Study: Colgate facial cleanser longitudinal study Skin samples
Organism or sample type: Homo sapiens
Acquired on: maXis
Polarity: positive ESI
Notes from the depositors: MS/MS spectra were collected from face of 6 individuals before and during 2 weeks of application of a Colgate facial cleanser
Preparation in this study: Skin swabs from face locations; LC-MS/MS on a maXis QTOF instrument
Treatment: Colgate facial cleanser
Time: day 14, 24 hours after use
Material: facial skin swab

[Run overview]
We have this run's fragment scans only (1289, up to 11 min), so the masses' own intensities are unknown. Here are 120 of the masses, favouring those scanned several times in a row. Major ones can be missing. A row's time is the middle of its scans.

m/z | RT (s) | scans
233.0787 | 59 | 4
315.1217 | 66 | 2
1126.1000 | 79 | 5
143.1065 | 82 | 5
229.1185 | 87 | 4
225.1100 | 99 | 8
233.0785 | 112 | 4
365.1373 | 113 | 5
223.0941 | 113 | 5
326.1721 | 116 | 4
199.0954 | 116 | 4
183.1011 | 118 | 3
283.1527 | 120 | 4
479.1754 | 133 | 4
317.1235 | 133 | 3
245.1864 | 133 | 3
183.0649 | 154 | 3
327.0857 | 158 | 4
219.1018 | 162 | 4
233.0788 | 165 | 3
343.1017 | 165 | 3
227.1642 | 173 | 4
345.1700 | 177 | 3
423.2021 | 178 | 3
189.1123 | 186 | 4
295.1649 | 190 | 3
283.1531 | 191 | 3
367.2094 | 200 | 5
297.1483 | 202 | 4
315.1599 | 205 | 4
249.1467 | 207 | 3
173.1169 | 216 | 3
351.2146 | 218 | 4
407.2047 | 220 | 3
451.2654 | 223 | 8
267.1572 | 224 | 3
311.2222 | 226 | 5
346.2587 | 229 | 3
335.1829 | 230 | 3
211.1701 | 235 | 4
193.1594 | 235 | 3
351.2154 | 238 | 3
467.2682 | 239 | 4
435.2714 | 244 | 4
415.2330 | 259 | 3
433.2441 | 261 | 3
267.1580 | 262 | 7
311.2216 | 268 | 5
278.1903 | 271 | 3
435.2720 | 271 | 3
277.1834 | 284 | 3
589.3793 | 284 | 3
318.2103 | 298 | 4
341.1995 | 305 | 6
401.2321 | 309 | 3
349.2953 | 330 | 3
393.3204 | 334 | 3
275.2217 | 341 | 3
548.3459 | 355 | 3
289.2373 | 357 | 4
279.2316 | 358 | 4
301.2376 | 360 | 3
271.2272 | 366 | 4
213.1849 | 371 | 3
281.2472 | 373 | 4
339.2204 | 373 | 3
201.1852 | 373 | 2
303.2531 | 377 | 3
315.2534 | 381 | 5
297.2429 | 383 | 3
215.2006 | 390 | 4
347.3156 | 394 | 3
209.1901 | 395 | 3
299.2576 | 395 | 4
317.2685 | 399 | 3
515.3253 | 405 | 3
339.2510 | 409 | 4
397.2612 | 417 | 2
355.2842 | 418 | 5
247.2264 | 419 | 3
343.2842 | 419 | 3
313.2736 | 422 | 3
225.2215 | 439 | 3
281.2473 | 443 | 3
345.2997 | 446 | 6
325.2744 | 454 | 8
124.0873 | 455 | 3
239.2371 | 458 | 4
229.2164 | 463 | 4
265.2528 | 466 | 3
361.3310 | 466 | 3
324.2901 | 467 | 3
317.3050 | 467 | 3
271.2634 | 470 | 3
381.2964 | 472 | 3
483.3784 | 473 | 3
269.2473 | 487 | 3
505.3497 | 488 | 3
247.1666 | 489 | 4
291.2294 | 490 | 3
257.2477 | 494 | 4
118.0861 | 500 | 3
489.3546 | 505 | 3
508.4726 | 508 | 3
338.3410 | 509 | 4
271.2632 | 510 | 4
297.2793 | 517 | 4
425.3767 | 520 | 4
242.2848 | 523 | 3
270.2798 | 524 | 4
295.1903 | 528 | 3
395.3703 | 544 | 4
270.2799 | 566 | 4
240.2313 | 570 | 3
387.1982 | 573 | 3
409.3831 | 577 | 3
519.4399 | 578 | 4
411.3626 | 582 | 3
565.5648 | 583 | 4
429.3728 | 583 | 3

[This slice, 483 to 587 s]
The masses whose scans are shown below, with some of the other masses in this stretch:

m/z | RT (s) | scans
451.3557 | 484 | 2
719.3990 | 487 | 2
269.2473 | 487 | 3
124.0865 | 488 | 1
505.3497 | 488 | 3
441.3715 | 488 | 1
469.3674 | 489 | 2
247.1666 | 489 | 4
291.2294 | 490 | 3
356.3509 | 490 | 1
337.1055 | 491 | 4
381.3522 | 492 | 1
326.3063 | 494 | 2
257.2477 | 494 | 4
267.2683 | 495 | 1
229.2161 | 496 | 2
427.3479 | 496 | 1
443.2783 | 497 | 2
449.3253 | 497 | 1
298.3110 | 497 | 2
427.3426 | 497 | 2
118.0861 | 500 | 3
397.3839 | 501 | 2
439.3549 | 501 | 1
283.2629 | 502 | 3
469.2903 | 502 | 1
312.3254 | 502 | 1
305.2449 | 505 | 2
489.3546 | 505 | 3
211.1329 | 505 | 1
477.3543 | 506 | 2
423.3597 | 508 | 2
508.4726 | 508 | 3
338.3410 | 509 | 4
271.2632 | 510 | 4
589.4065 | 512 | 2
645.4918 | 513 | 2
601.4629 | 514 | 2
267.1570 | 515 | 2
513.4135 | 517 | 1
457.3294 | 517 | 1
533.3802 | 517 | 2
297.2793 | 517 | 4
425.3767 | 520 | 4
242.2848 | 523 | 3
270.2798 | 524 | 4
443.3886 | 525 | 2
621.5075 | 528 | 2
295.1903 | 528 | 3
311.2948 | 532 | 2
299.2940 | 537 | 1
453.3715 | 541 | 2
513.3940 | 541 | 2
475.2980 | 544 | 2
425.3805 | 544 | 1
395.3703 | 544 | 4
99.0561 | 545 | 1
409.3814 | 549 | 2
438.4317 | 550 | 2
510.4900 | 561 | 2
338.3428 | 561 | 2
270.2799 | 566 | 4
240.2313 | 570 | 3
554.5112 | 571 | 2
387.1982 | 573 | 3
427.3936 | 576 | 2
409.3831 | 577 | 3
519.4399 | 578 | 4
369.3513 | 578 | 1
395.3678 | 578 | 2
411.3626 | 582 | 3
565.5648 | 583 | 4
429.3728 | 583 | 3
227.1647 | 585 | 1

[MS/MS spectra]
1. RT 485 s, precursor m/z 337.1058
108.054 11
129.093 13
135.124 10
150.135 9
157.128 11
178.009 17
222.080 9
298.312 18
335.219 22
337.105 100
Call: Best ion formula, uncertain: C18H18NaO5+. This scan alone may not settle the call.

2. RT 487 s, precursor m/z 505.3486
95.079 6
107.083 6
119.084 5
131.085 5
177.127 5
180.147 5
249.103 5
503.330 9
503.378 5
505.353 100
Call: Best ion formula, uncertain: C30H49O6+. This scan alone may not settle the call.

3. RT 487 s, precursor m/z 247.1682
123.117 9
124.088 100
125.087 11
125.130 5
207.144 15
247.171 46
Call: Best ion formula, uncertain: C16H23O2+. (p = 0.86).
Assigned peaks:
- 247.171 = C16H23O2+ (precursor)
- 123.117 = C9H15+

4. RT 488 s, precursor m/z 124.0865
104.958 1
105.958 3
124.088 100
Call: Ion formula C6H10N3+; adduct and structure open. This scan alone may not settle the call.

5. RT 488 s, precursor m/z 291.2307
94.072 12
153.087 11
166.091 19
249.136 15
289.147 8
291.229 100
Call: Best ion formula, uncertain: C17H32NaO2+. Another ion of the same compound would help confirm this.

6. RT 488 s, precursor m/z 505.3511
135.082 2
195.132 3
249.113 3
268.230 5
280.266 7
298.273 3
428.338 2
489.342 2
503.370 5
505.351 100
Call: Best ion formula, uncertain: C30H49O6+. This scan alone may not settle the call.

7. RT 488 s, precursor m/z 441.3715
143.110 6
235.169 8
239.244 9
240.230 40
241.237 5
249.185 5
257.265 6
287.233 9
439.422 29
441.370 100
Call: Best ion formula, uncertain: C30H49O2+. This scan alone may not settle the call.

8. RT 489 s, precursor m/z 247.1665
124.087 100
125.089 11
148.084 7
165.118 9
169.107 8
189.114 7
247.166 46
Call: Ion formula C12H19N6+; adduct and structure open. (p = 0.92).
Assigned peaks:
- 247.166 = C12H19N6+ (precursor)
- 189.114 = C10H13N4+ (C2H6N2 lost)
- 124.087 = C6H10N3+

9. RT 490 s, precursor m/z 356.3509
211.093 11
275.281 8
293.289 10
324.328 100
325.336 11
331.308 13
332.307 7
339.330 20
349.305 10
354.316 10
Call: Ion formula C22H46NO2+; adduct and structure open. (p = 0.94).
Assigned peaks:
- 324.328 = C21H42NO+ (CH4O lost)

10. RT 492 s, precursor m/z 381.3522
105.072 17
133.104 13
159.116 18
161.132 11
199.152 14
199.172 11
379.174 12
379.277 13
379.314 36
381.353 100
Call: Best ion formula, uncertain: C28H45+. This scan alone may not settle the call.

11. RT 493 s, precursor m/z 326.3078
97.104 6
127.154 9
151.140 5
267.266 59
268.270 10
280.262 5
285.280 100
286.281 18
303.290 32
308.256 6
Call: Ion formula C20H40NO2+; adduct and structure open. This scan alone may not settle the call. (p = 0.96).
Assigned peaks:
- 285.280 = C18H37O2+ (C2H3N lost)
- 280.262 = C18H34NO+ (C2H6O lost)
- 267.266 = C18H35O+ (C2H5NO lost)

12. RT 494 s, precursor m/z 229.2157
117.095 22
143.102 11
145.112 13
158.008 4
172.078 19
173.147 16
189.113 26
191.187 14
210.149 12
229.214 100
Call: Ion formula C14H29O2+; adduct and structure open. This scan alone may not settle the call. Much of the strong signal is not assigned to this ion.

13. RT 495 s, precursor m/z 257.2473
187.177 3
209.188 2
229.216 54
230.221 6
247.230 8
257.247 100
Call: C16H33O2+; most likely C16H32O2 as [M+H]+. No structure assigned. (p = 0.82).
Ranked candidates for C16H32O2 [M+H]+:
- Ethyl myristate, CCCCCCCCCCCCCC(=O)OCC: 29%
- Palmitic acid, CCCCCCCCCCCCCCCC(=O)O: 4%
- ethyl 3,5-dimethyldodecanoate, CCCCCCCC(C)CC(C)CC(=O)OCC: 3%
- something else: 64%
Assigned peaks:
- 257.247 = C16H33O2+ (precursor)
- 229.216 = C14H29O2+ (C2H4 lost)
- 209.188 = C14H25O+

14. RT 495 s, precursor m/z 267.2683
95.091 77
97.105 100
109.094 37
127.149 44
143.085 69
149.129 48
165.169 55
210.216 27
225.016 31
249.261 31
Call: Best ion formula, uncertain: C18H35O+.

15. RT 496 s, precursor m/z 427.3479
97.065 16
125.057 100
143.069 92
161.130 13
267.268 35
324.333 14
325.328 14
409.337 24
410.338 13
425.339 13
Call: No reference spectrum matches. No formula scored well. Neutral losses: H2O to 409.337.

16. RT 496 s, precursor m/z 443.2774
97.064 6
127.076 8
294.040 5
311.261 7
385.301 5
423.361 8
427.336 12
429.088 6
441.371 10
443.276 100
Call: Best ion formula, uncertain: C25H40NaO5+. Another ion of the same compound would help confirm this.

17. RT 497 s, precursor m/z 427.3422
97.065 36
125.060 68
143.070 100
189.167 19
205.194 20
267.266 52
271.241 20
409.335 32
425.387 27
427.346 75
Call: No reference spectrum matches. No formula scored well. Low-mass fragments fit 125.060 C7H9O2+.

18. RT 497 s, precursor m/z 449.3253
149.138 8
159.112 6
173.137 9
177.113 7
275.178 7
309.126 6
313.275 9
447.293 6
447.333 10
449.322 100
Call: Ion formula C25H46NaO5+; adduct and structure open. Another ion of the same compound would help confirm this.

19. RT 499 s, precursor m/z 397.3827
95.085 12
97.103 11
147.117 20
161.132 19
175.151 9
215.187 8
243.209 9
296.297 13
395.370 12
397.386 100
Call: Ion formula C29H49+; adduct and structure open.

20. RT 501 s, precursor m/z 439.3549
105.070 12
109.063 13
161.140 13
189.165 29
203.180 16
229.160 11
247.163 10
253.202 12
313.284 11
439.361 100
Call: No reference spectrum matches. No formula scored well. Low-mass fragments fit 161.140 C6H17N4O+, 105.070 C8H9+.

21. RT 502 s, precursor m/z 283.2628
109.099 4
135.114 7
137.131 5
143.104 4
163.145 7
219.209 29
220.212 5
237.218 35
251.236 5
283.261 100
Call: Ion formula C18H35O2+; adduct and structure open. This scan alone may not settle the call.

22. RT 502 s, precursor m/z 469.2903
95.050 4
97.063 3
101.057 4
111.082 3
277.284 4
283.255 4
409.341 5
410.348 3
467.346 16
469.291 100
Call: Best ion formula, uncertain: C27H42NaO5+. Another ion of the same compound would help confirm this.

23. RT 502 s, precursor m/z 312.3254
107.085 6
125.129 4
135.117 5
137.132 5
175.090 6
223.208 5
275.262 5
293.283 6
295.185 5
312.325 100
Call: Best ion formula, uncertain: C20H42NO+. This scan alone may not settle the call.

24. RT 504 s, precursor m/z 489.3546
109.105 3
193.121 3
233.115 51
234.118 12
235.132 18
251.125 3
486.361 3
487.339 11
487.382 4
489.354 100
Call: Best ion formula, uncertain: C30H49O5+. This scan alone may not settle the call.

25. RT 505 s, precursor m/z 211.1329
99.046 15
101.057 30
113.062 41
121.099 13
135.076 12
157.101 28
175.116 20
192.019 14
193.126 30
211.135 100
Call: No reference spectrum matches. No formula scored well. Neutral losses: 3 H2O to 157.101.

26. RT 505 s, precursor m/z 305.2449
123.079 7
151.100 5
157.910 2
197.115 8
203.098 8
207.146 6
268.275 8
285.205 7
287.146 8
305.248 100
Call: Best ion formula, uncertain: C20H33O2+. This scan alone may not settle the call.

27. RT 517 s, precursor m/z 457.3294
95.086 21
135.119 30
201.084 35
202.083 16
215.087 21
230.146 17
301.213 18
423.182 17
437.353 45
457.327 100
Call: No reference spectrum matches. No formula scored well. Low-mass fragments fit 95.086 C7H11+.

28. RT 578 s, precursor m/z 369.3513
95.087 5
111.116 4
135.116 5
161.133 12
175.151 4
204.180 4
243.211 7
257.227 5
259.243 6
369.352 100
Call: Ion formula C27H45+; adduct and structure open. (p = 1.00). Likely class: Steroids and steroid derivatives.
Assigned peaks:
- 369.352 = C27H45+ (precursor)
- 259.243 = C19H31+
- 257.227 = C19H29+
- 243.211 = C18H27+
- 161.133 = C12H17+
- 135.116 = C10H15+
- 111.116 = C8H15+

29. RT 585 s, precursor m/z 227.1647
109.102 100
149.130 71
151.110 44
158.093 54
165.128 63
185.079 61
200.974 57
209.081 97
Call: Best ion formula, uncertain: C13H23O3+. This scan alone may not settle the call.

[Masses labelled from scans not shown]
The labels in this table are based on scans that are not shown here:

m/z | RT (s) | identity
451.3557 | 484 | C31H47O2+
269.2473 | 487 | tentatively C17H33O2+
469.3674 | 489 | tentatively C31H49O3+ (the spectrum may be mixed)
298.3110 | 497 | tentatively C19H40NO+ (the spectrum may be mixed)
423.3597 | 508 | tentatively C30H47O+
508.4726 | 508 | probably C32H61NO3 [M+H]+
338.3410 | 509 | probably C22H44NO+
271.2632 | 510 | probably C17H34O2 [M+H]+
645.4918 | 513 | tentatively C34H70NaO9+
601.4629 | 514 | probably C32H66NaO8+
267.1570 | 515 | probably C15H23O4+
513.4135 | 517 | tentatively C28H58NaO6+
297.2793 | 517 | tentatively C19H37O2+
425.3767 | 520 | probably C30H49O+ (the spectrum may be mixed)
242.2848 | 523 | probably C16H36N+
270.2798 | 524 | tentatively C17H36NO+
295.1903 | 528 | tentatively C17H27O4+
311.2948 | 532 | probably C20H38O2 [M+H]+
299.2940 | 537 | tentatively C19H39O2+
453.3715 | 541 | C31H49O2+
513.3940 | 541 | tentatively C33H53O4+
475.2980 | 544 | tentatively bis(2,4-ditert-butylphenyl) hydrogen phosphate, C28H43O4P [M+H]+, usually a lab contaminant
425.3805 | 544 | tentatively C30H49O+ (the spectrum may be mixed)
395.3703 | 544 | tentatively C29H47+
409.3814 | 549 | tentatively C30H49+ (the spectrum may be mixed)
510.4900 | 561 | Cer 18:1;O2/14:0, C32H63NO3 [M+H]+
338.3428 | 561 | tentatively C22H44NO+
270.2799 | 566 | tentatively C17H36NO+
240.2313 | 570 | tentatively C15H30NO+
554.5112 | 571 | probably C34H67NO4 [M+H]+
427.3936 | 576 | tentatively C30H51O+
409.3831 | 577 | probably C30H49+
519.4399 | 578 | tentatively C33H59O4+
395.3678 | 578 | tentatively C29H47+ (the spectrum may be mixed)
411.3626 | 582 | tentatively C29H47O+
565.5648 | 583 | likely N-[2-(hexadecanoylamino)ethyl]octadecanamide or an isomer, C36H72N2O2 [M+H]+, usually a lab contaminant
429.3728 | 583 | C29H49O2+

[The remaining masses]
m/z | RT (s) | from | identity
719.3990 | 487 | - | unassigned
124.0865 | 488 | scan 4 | probably C6H10N3+
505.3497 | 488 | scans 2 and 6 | tentatively C30H49O6+
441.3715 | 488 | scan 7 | tentatively C30H49O2+
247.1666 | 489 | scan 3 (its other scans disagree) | tentatively C16H23O2+
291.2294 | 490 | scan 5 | tentatively C17H32NaO2+
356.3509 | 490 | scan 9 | C22H46NO2+
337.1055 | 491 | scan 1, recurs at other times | tentatively C18H18NaO5+ (perhaps background, or a peak's tail)
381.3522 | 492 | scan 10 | tentatively C28H45+
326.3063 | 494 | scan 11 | probably C20H40NO2+
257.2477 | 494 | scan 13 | probably C16H32O2 [M+H]+
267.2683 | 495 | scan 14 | tentatively C18H35O+
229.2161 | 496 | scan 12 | probably C14H29O2+ (the spectrum may be mixed)
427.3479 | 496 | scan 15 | unassigned
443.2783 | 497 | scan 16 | tentatively C25H40NaO5+
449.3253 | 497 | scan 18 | probably C25H46NaO5+
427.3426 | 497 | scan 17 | unassigned
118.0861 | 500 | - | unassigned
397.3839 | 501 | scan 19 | probably C29H49+
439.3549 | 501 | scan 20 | unassigned
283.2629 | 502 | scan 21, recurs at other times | probably C18H35O2+ (perhaps background, or a peak's tail)
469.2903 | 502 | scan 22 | tentatively C27H42NaO5+
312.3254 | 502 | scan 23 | tentatively C20H42NO+
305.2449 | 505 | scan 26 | tentatively C20H33O2+
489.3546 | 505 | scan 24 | tentatively C30H49O5+
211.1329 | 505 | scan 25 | unassigned
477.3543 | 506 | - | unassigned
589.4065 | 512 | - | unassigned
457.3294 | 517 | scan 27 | unassigned
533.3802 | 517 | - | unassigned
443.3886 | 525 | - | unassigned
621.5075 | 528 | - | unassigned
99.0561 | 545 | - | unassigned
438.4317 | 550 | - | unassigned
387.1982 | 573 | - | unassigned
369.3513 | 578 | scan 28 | C27H45+
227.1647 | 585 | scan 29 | tentatively C13H23O3+